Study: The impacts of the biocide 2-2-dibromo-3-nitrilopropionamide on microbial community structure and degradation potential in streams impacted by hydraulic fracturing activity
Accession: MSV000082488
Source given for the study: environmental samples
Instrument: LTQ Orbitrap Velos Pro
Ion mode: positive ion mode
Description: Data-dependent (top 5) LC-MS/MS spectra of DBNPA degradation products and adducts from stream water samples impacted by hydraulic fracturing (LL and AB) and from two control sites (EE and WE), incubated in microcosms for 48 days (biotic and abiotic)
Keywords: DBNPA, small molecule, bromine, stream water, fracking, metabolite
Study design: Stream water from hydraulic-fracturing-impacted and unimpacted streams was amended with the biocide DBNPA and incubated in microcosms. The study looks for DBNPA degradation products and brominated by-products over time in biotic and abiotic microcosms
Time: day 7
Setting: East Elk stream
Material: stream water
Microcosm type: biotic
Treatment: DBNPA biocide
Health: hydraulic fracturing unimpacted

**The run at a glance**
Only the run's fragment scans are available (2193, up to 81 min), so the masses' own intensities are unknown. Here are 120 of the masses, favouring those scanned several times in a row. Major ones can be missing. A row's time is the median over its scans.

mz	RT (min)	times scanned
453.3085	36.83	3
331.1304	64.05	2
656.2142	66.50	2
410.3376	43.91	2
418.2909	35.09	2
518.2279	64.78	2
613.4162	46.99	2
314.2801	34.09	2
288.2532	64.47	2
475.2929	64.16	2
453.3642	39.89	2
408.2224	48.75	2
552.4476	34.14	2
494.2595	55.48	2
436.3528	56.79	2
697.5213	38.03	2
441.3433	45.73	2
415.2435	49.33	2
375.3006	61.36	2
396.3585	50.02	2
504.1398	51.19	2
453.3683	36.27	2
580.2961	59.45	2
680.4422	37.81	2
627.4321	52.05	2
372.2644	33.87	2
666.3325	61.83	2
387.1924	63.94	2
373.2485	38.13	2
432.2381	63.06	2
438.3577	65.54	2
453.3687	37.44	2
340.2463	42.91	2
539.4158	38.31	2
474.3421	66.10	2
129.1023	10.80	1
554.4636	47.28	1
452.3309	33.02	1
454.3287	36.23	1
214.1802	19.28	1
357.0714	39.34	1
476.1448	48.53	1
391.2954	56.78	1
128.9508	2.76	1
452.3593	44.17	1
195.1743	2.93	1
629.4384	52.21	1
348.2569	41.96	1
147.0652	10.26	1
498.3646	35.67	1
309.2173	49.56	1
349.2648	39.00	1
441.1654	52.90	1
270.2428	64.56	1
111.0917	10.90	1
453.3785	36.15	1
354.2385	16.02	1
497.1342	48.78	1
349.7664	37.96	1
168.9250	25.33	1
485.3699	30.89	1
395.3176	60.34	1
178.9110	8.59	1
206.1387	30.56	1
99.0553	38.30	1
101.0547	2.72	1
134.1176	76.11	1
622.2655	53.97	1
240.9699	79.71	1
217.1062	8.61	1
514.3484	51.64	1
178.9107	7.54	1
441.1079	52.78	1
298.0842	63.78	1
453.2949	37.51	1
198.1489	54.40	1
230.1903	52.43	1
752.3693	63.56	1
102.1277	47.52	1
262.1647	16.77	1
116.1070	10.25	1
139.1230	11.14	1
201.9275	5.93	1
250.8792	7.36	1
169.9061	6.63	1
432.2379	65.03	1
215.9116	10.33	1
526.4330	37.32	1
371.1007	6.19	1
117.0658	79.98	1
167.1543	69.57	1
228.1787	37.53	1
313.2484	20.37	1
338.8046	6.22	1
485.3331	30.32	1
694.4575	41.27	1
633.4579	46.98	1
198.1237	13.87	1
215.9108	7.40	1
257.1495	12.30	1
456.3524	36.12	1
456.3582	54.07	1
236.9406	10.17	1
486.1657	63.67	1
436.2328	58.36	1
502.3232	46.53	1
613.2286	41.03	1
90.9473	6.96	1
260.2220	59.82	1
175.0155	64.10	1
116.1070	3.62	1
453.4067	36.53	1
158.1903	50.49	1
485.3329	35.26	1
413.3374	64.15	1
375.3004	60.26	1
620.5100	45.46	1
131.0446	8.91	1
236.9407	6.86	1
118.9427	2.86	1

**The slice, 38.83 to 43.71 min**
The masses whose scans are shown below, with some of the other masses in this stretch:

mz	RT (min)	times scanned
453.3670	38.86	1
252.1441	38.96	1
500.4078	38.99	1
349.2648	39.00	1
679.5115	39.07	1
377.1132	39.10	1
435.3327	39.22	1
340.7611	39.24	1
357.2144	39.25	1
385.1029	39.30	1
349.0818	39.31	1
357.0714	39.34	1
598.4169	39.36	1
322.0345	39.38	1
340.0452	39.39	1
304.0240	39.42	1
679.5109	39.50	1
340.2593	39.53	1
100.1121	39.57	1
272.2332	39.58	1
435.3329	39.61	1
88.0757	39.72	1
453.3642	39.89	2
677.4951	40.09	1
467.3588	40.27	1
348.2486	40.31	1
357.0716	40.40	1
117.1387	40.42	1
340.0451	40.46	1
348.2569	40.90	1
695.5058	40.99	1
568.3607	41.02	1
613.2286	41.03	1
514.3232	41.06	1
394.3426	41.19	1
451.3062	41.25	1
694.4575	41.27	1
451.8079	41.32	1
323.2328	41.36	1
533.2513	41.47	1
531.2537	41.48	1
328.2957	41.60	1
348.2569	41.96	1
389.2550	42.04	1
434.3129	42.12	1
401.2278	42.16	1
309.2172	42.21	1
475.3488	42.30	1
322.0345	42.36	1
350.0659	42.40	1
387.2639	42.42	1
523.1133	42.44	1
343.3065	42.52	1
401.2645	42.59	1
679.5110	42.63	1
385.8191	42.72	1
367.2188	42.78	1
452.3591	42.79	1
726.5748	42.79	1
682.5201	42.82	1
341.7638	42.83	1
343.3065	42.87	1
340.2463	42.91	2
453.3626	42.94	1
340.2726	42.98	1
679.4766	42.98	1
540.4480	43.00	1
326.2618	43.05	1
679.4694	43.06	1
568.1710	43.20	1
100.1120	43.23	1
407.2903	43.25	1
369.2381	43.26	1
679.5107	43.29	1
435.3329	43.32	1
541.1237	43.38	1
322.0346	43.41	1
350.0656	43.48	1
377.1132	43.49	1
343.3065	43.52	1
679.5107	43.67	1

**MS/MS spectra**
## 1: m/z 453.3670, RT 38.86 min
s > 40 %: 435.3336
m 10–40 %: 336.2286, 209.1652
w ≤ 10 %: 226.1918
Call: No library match. Candidate ion formulas, none certain: C26H49N2O4+, score 0.55. If right, neutral C26H48N2O4, [M+H]+.

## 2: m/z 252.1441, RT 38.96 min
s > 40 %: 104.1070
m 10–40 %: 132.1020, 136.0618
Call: Likely formula C10H22NO6 ([M]+, ion C10H22NO6+).
Peak formulas, by exact mass: 132.1020: C6H14NO2+ loss of C4H8O4; 104.1070: C5H14NO+ loss of C5H8O5
Candidates for C10H22NO6 [M]+, with the chance of each: C[N+](C)(C)CCOC(=O)C(O)C(O)C(O)CO (in silico), p=0.20; something else, p=0.80

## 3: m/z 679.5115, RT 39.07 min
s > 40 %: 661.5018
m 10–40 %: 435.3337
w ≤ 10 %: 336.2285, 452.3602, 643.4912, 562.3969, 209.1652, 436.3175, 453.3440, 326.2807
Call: [M+H]+ of C36H66N6O6; best candidate, uncertain: O=C1CCCCC(=O)NCCCCCCNC(=O)CCCCC(=O)NCCCCCCNC(=O)CCCCC(=O)NCCCCCCN1.
Peak formulas, by exact mass: 661.5018: C36H65N6O5+ loss of H2O; 643.4912: C36H63N6O4+ loss of 2 H2O; 562.3969: C30H52N5O5+ loss of C6H15NO; 453.3440: C24H45N4O4+; 452.3602: C24H46N5O3+; 436.3175: C24H42N3O4+; 435.3337: C24H43N4O3+; 336.2285: C18H30N3O3+; 326.2807: C18H36N3O2+; 209.1652: C12H21N2O+
Candidates for C36H66N6O6 [M+H]+, with the chance of each: O=C1CCCCC(=O)NCCCCCCNC(=O)CCCCC(=O)NCCCCCCNC(=O)CCCCC(=O)NCCCCCCN1, p=0.64; something else, p=0.36

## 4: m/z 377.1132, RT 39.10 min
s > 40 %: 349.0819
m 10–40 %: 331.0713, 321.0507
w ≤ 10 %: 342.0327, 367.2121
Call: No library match. Candidate ion formulas, none certain: C21H17N2O5+, score 0.33. Mass differences fit C2H4 to 349.0819, C2H6O to 331.0713, C4H8 to 321.0507.

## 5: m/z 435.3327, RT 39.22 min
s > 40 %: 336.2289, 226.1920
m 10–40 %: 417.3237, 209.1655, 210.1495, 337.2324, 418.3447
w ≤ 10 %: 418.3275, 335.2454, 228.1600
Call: Ion formula probably C24H43N4O3+. Another ion of the same compound would help confirm this.
Peak formulas, by exact mass: 417.3237: C24H41N4O2+ loss of H2O; 336.2289: C18H30N3O3+ loss of C6H13N; 335.2454: C18H31N4O2+ loss of C6H12O; 228.1600: C12H22NO3+; 226.1920: C12H24N3O+; 210.1495: C12H20NO2+; 209.1655: C12H21N2O+

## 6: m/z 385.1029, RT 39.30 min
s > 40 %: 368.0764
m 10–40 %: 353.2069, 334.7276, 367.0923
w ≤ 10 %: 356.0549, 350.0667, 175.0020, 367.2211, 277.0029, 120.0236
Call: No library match. No formula scored well. Mass differences fit NH3 to 368.0764, H2O to 367.0923.

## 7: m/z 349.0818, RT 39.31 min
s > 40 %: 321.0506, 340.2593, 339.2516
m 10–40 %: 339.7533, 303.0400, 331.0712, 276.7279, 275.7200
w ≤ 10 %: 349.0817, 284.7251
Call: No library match. No formula scored well. Mass differences fit H2O to 331.0712, C2H4 to 321.0506, C2H6O to 303.0400.

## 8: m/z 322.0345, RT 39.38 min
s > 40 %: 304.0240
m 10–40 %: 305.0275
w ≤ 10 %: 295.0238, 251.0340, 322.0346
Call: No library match. Candidate ion formulas, none certain: C9H12N3O8S+, score 0.16. Mass differences fit H2O to 304.0240.

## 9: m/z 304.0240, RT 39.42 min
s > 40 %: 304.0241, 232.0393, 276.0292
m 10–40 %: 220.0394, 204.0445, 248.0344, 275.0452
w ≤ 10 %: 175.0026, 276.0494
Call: Likely metal adduct ion.

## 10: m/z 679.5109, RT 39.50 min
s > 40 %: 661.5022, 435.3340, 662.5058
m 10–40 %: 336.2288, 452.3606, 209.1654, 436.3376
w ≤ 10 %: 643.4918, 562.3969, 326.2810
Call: Likely formula C36H66N6O6 ([M+H]+, ion C36H67N6O6+).
Peak formulas, by exact mass: 661.5022: C36H65N6O5+ loss of H2O; 643.4918: C36H63N6O4+ loss of 2 H2O; 562.3969: C30H52N5O5+ loss of C6H15NO; 452.3606: C24H46N5O3+; 435.3340: C24H43N4O3+; 336.2288: C18H30N3O3+; 326.2810: C18H36N3O2+; 209.1654: C12H21N2O+
Candidates for C36H66N6O6 [M+H]+, with the chance of each: O=C1CCCCC(=O)NCCCCCCNC(=O)CCCCC(=O)NCCCCCCNC(=O)CCCCC(=O)NCCCCCCN1, p=0.17; something else, p=0.83

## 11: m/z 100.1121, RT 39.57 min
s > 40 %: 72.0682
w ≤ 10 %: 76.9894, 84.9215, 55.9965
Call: Ion formula probably C6H14N+. Much of the strong signal is not assigned to this ion.

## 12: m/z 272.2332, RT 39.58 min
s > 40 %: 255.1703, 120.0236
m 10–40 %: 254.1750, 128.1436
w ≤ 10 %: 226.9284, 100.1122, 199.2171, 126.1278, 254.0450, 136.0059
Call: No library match. No formula scored well. Low-mass fragments fit 128.1436 C8H18N+, 126.1278 C8H16N+, 100.1122 C6H14N+.

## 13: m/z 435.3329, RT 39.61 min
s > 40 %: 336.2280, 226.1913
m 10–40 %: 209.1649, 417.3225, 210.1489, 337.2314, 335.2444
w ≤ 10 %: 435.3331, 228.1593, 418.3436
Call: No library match. Candidate ion formulas, none certain: C24H43N4O3+, score 0.89. If right, neutral C24H42N4O3, [M+H]+. Under C24H43N4O3+: peaks explained: 417.3225 C24H41N4O2+, 336.2280 C18H30N3O3+, 335.2444 C18H31N4O2+, 228.1593 C12H22NO3+, 226.1913 C12H24N3O+, 210.1489 C12H20NO2+, 209.1649 C12H21N2O+. Mass differences fit H2O to 417.3225.

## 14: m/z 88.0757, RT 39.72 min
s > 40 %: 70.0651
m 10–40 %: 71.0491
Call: Likely formula C4H9NO ([M+H]+, ion C4H10NO+).
Peak formulas, by exact mass: 71.0491: C4H7O+ loss of NH3; 70.0651: C4H8N+ loss of H2O
Candidates for C4H9NO [M+H]+, with the chance of each: 3-aminobut-3-en-2-ol, C=C(N)C(C)O, p=0.18; 2-methylazetidin-2-ol, CC1(O)CCN1, p=0.12; 3-methylazetidin-2-ol, CC1CNC1O, p=0.10; 2-(1-Aziridinyl)ethanol, OCCN1CC1, p=0.05; something else, p=0.55

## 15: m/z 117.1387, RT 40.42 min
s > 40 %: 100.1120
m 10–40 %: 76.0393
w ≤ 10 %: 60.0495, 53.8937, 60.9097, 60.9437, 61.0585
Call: [M+H]+ of C6H16N2; best candidate, uncertain: 1,6-Hexanediamine, NCCCCCCN. Likely class: Organonitrogen compounds.
Peak formulas, by exact mass: 100.1120: C6H14N+ loss of NH3
Candidates for C6H16N2 [M+H]+, with the chance of each: 1,6-Hexanediamine, NCCCCCCN, p=0.51; N',N'-diethylethane-1,2-diamine, CCN(CC)CCN, p=0.05; 2-ethylbutane-1,3-diamine, CCC(CN)C(C)N, p=0.05; something else, p=0.39

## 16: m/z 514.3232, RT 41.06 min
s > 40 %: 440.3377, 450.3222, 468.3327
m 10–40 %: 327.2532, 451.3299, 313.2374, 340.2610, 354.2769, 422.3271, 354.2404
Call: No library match. No formula scored well.

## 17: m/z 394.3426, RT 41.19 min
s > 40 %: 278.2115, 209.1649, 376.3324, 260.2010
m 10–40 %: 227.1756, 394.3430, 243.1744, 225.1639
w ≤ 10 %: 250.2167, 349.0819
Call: Ion formula probably C23H44N3O2+.
Peak formulas, by exact mass: 394.3430: C23H44N3O2+ (precursor); 376.3324: C23H42N3O+ loss of H2O; 278.2115: C17H28NO2+ loss of C6H16N2; 250.2167: C16H28NO+ loss of C7H16N2O; 227.1756: C12H23N2O2+ loss of C11H21N; 209.1649: C12H21N2O+ loss of C11H23NO

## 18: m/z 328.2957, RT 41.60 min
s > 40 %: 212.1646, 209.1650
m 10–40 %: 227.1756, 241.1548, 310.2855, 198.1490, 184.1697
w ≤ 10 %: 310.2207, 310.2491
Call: Ion formula probably C18H38N3O2+.
Peak formulas, by exact mass: 310.2855: C18H36N3O+ loss of H2O; 227.1756: C12H23N2O2+ loss of C6H15N; 212.1646: C12H22NO2+ loss of C6H16N2; 198.1490: C11H20NO2+ loss of C7H18N2; 184.1697: C11H22NO+ loss of C7H16N2O

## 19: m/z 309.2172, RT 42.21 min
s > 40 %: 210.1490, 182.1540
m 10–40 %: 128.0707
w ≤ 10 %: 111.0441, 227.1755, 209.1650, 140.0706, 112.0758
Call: Likely formula C17H28N2O3 ([M+H]+, ion C17H29N2O3+).
Peak formulas, by exact mass: 227.1755: C12H23N2O2+ loss of C5H6O; 210.1490: C12H20NO2+ loss of C5H9NO; 209.1650: C12H21N2O+ loss of C5H8O2; 182.1540: C11H20NO+ loss of C6H9NO2; 140.0706: C7H10NO2+ loss of C10H19NO; 128.0707: C6H10NO2+ loss of C11H19NO; 112.0758: C6H10NO+ loss of C11H19NO2; 111.0441: C6H7O2+ loss of C11H22N2O

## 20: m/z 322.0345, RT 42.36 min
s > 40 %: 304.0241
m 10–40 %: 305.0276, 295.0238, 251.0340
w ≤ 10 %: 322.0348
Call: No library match. Candidate ion formulas, none certain: C9H12N3O8S+, score 0.20. Mass differences fit H2O to 304.0241, HCN to 295.0238.

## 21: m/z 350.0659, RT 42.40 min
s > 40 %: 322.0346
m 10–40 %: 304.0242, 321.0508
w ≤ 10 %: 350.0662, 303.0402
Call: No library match. No formula scored well. Mass differences fit C2H4 to 322.0346, C2H6O to 304.0242.

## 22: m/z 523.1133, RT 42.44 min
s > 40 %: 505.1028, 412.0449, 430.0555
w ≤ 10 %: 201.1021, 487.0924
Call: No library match. Candidate ion formulas, none certain: C29H19N2O8+, score 0.38. Mass differences fit H2O to 505.1028.

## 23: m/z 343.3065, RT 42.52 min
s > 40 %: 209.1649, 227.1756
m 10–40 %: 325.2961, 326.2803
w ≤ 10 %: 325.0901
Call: Composition C18H39N4O2+; not identified further. Much of the strong signal is not assigned to this ion.

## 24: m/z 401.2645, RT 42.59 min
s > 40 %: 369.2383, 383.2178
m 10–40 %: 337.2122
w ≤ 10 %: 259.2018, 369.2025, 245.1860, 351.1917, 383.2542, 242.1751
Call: [M+H]+ of C20H36N2O6; a weak lead is COC(=O)CCCCC(=O)NCCCCCCNC(=O)CCCCC(=O)OC or something close to it. Likely class: Fatty Acyls.
Peak formulas, by exact mass: 383.2542: C20H35N2O5+ loss of H2O; 369.2383: C19H33N2O5+ loss of CH4O; 337.2122: C18H29N2O4+; 259.2018: C13H27N2O3+ loss of C7H10O3; 245.1860: C12H25N2O3+ loss of C8H12O3; 242.1751: C13H24NO3+ loss of C7H13NO3
Candidates for C20H36N2O6 [M+H]+, with the chance of each: COC(=O)CCCCC(=O)NCCCCCCNC(=O)CCCCC(=O)OC, p=0.25; something else, p=0.75

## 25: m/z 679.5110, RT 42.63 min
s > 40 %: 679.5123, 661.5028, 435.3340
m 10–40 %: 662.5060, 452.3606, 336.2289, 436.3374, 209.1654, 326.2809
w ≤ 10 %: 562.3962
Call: Likely formula C36H66N6O6 ([M+H]+, ion C36H67N6O6+).
Peak formulas, by exact mass: 679.5123: C36H67N6O6+ (precursor); 662.5060: C36H66N6O5+•; 661.5028: C36H65N6O5+ loss of H2O; 562.3962: C30H52N5O5+ loss of C6H15NO; 452.3606: C24H46N5O3+; 435.3340: C24H43N4O3+; 336.2289: C18H30N3O3+; 326.2809: C18H36N3O2+; 209.1654: C12H21N2O+
Candidates for C36H66N6O6 [M+H]+, with the chance of each: O=C1CCCCC(=O)NCCCCCCNC(=O)CCCCC(=O)NCCCCCCNC(=O)CCCCC(=O)NCCCCCCN1, p=0.17; something else, p=0.83

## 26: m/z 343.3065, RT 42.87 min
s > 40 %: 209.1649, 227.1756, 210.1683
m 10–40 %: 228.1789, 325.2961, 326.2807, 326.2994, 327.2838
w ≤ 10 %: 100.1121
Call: Likely formula C18H38N4O2 ([M+H]+, ion C18H39N4O2+). Much of the strong signal is not assigned to this ion.

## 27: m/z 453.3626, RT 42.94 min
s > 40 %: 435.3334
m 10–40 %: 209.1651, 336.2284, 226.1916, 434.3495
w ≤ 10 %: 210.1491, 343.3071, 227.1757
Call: Ion formula probably C24H46N5O3+. The selected precursor is its M+1 isotope peak.

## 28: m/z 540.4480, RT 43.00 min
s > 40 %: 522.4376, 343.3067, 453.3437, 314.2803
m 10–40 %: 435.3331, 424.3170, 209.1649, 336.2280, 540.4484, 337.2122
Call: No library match. No formula scored well. Mass differences fit H2O to 522.4376.

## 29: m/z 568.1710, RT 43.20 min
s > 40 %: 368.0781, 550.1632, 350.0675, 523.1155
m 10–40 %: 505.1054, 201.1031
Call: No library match. Candidate ion formulas, none certain: C29H31NO9P+, score 0.72; C31H26N3O8+, score 0.23. If right, neutral C29H30NO9P, [M+H]+. Under C29H31NO9P+: fragments: 550.1632 C29H29NO8P+, 523.1155 C27H24O9P+, 505.1054 C27H22O8P+, 350.0675 C19H12NO6+. Mass differences fit H2O to 550.1632, C2H7N to 523.1155.

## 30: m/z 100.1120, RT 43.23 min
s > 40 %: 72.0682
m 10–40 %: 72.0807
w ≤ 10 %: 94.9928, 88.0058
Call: Likely formula C6H13N ([M+H]+, ion C6H14N+). Much of the strong signal is not assigned to this ion.

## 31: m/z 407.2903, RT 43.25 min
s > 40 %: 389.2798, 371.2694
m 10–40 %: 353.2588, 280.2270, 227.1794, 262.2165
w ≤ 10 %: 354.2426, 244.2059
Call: Likely formula C23H38N2O4 ([M+H]+, ion C23H39N2O4+).
Peak formulas, by exact mass: 389.2798: C23H37N2O3+ loss of H2O; 371.2694: C23H35N2O2+ loss of 2 H2O; 354.2426: C23H32NO2+ loss of 2 H2O + NH3; 353.2588: C23H33N2O+ loss of 3 H2O; 280.2270: C17H30NO2+ loss of C6H9NO2; 262.2165: C17H28NO+ loss of C6H11NO3; 244.2059: C17H26N+ loss of C6H13NO4; 227.1794: C17H23+ loss of C6H16N2O4

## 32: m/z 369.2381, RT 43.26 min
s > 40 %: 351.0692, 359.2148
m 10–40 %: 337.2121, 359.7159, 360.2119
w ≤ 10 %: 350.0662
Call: Ion formula probably C19H33N2O5+. This scan alone may not settle the call. Much of the strong signal is not assigned to this ion.

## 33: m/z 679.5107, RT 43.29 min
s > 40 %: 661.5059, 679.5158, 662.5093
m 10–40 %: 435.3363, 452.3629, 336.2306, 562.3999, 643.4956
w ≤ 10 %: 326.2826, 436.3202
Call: Likely formula C36H66N6O6 ([M+H]+, ion C36H67N6O6+).

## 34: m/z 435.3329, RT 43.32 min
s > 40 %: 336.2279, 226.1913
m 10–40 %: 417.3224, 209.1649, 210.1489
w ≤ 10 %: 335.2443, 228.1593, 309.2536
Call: Ion formula probably C24H43N4O3+. May be an in-source fragment.
Peak formulas, by exact mass: 417.3224: C24H41N4O2+ loss of H2O; 336.2279: C18H30N3O3+ loss of C6H13N; 335.2443: C18H31N4O2+ loss of C6H12O; 309.2536: C18H33N2O2+ loss of C6H10N2O; 228.1593: C12H22NO3+; 226.1913: C12H24N3O+; 210.1489: C12H20NO2+; 209.1649: C12H21N2O+

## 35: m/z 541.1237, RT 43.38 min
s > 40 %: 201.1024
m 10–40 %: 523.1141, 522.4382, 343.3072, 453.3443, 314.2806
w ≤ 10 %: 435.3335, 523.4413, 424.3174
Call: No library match. Candidate ion formulas, none certain: C29H21N2O9+, score 0.37. Mass differences fit H2O to 523.1141.

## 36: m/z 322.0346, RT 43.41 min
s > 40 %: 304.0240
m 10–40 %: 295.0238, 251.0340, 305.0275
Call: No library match. Candidate ion formulas, none certain: C9H12N3O8S+, score 0.24; C12H13NNaO6S+, score 0.08. Mass differences fit H2O to 304.0240, HCN to 295.0238.

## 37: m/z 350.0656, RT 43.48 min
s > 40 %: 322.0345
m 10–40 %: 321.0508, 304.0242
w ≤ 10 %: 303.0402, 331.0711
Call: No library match. No formula scored well. Mass differences fit C2H4 to 322.0345, C2H6O to 304.0242.

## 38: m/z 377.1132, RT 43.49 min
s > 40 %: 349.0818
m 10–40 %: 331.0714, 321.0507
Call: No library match. Candidate ion formulas, none certain: C21H17N2O5+, score 0.36; C19H22O6P+, score 0.13. Mass differences fit C2H4 to 349.0818, C2H6O to 331.0714, C4H8 to 321.0507.

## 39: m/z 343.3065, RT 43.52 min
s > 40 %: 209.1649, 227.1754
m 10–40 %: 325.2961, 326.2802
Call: Composition C18H39N4O2+; not identified further. Much of the strong signal is not assigned to this ion.

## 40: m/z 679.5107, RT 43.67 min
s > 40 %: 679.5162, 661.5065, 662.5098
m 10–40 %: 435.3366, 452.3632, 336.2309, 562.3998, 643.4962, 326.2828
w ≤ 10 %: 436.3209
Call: Likely formula C36H66N6O6 ([M+H]+, ion C36H67N6O6+).
Peak formulas, by exact mass: 679.5162: C36H67N6O6+ (precursor); 436.3209: C26H44O5+•; 435.3366: C26H45NO4+•; 326.2828: C23H36N+
Candidates for C36H66N6O6 [M+H]+, with the chance of each: O=C1CCCCC(=O)NCCCCCCNC(=O)CCCCC(=O)NCCCCCCNC(=O)CCCCC(=O)NCCCCCCN1, p=0.17; something else, p=0.83

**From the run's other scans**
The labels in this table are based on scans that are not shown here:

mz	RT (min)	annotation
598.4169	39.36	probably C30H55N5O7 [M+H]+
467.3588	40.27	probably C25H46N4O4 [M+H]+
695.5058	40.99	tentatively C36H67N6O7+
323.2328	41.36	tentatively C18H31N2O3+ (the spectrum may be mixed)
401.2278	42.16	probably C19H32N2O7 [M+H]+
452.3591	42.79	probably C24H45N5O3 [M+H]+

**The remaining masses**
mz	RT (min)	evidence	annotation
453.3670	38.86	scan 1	unlabelled
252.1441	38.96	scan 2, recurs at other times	probably C10H22NO6 [M]+ (perhaps background, or a peak's tail)
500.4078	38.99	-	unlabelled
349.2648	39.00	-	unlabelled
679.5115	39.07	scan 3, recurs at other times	tentatively O=C1CCCCC(=O)NCCCCCCNC(=O)CCCCC(=O)NCCCCCCNC(=O)CCCCC(=O)NCCCCCCN1, C36H66N6O6 [M+H]+, usually a lab contaminant (perhaps background, or a peak's tail)
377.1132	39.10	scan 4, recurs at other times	unlabelled (perhaps background, or a peak's tail)
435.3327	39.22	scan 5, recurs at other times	tentatively C24H43N4O3+ (perhaps background, or a peak's tail)
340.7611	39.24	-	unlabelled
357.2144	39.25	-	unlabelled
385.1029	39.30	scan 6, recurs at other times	unlabelled (perhaps background, or a peak's tail)
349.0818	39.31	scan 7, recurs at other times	unlabelled (perhaps background, or a peak's tail)
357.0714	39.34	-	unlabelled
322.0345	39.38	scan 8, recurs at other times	unlabelled (perhaps background, or a peak's tail)
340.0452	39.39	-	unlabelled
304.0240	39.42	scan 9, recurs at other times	probably a metal adduct ion (perhaps background, or a peak's tail)
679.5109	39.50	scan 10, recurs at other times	probably C36H66N6O6 [M+H]+ (perhaps background, or a peak's tail)
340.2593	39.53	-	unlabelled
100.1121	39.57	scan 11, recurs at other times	tentatively C6H14N+ (the spectrum may be mixed) (perhaps background, or a peak's tail)
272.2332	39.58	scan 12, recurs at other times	unlabelled (perhaps background, or a peak's tail)
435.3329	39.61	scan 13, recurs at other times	unlabelled (perhaps background, or a peak's tail)
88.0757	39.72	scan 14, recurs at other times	probably C4H9NO [M+H]+ (perhaps background, or a peak's tail)
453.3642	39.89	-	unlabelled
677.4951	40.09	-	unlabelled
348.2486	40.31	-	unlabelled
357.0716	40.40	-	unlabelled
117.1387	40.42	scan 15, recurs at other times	tentatively 1,6-Hexanediamine, C6H16N2 [M+H]+ (perhaps background, or a peak's tail)
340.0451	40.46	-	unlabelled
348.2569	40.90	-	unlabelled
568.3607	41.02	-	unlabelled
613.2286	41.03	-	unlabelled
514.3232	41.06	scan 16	unlabelled
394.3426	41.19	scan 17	tentatively C23H44N3O2+
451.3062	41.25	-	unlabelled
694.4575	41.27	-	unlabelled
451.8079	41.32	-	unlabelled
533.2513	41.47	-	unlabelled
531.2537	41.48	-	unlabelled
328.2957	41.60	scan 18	tentatively C18H38N3O2+
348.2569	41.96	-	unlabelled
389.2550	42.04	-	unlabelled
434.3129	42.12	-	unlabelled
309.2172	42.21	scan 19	probably C17H28N2O3 [M+H]+
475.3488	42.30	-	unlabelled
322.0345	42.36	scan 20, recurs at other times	unlabelled (perhaps background, or a peak's tail)
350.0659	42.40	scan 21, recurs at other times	unlabelled (perhaps background, or a peak's tail)
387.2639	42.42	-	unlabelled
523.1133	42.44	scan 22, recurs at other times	unlabelled (perhaps background, or a peak's tail)
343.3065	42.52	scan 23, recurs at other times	probably C18H39N4O2+ (the spectrum may be mixed) (perhaps background, or a peak's tail)
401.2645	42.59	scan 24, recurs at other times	tentatively COC(=O)CCCCC(=O)NCCCCCCNC(=O)CCCCC(=O)OC or an isomer, C20H36N2O6 [M+H]+, usually a lab contaminant (perhaps background, or a peak's tail)
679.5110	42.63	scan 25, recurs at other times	probably C36H66N6O6 [M+H]+ (perhaps background, or a peak's tail)
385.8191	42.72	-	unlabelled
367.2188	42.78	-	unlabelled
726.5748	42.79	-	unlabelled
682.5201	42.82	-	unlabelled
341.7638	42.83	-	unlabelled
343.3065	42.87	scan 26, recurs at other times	probably C18H38N4O2 [M+H]+ (the spectrum may be mixed) (perhaps background, or a peak's tail)
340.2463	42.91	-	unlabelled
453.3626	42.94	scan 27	perhaps an isotope peak of C24H46N5O3+
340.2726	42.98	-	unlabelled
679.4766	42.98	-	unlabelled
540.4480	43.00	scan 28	unlabelled
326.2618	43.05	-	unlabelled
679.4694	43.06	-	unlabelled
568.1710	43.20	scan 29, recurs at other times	unlabelled (perhaps background, or a peak's tail)
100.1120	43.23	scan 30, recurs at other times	probably C6H13N [M+H]+ (the spectrum may be mixed) (perhaps background, or a peak's tail)
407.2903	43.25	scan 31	probably C23H38N2O4 [M+H]+
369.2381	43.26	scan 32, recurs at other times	tentatively C19H33N2O5+ (the spectrum may be mixed) (perhaps background, or a peak's tail)
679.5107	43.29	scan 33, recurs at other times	probably C36H66N6O6 [M+H]+ (perhaps background, or a peak's tail)
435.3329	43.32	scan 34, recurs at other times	tentatively C24H43N4O3+ (perhaps background, or a peak's tail)
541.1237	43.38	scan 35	unlabelled
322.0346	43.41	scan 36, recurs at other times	unlabelled (perhaps background, or a peak's tail)
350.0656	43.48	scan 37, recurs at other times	unlabelled (perhaps background, or a peak's tail)
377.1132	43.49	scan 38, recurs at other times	unlabelled (perhaps background, or a peak's tail)
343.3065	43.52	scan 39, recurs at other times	probably C18H39N4O2+ (the spectrum may be mixed) (perhaps background, or a peak's tail)
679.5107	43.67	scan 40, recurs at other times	probably C36H66N6O6 [M+H]+ (perhaps background, or a peak's tail)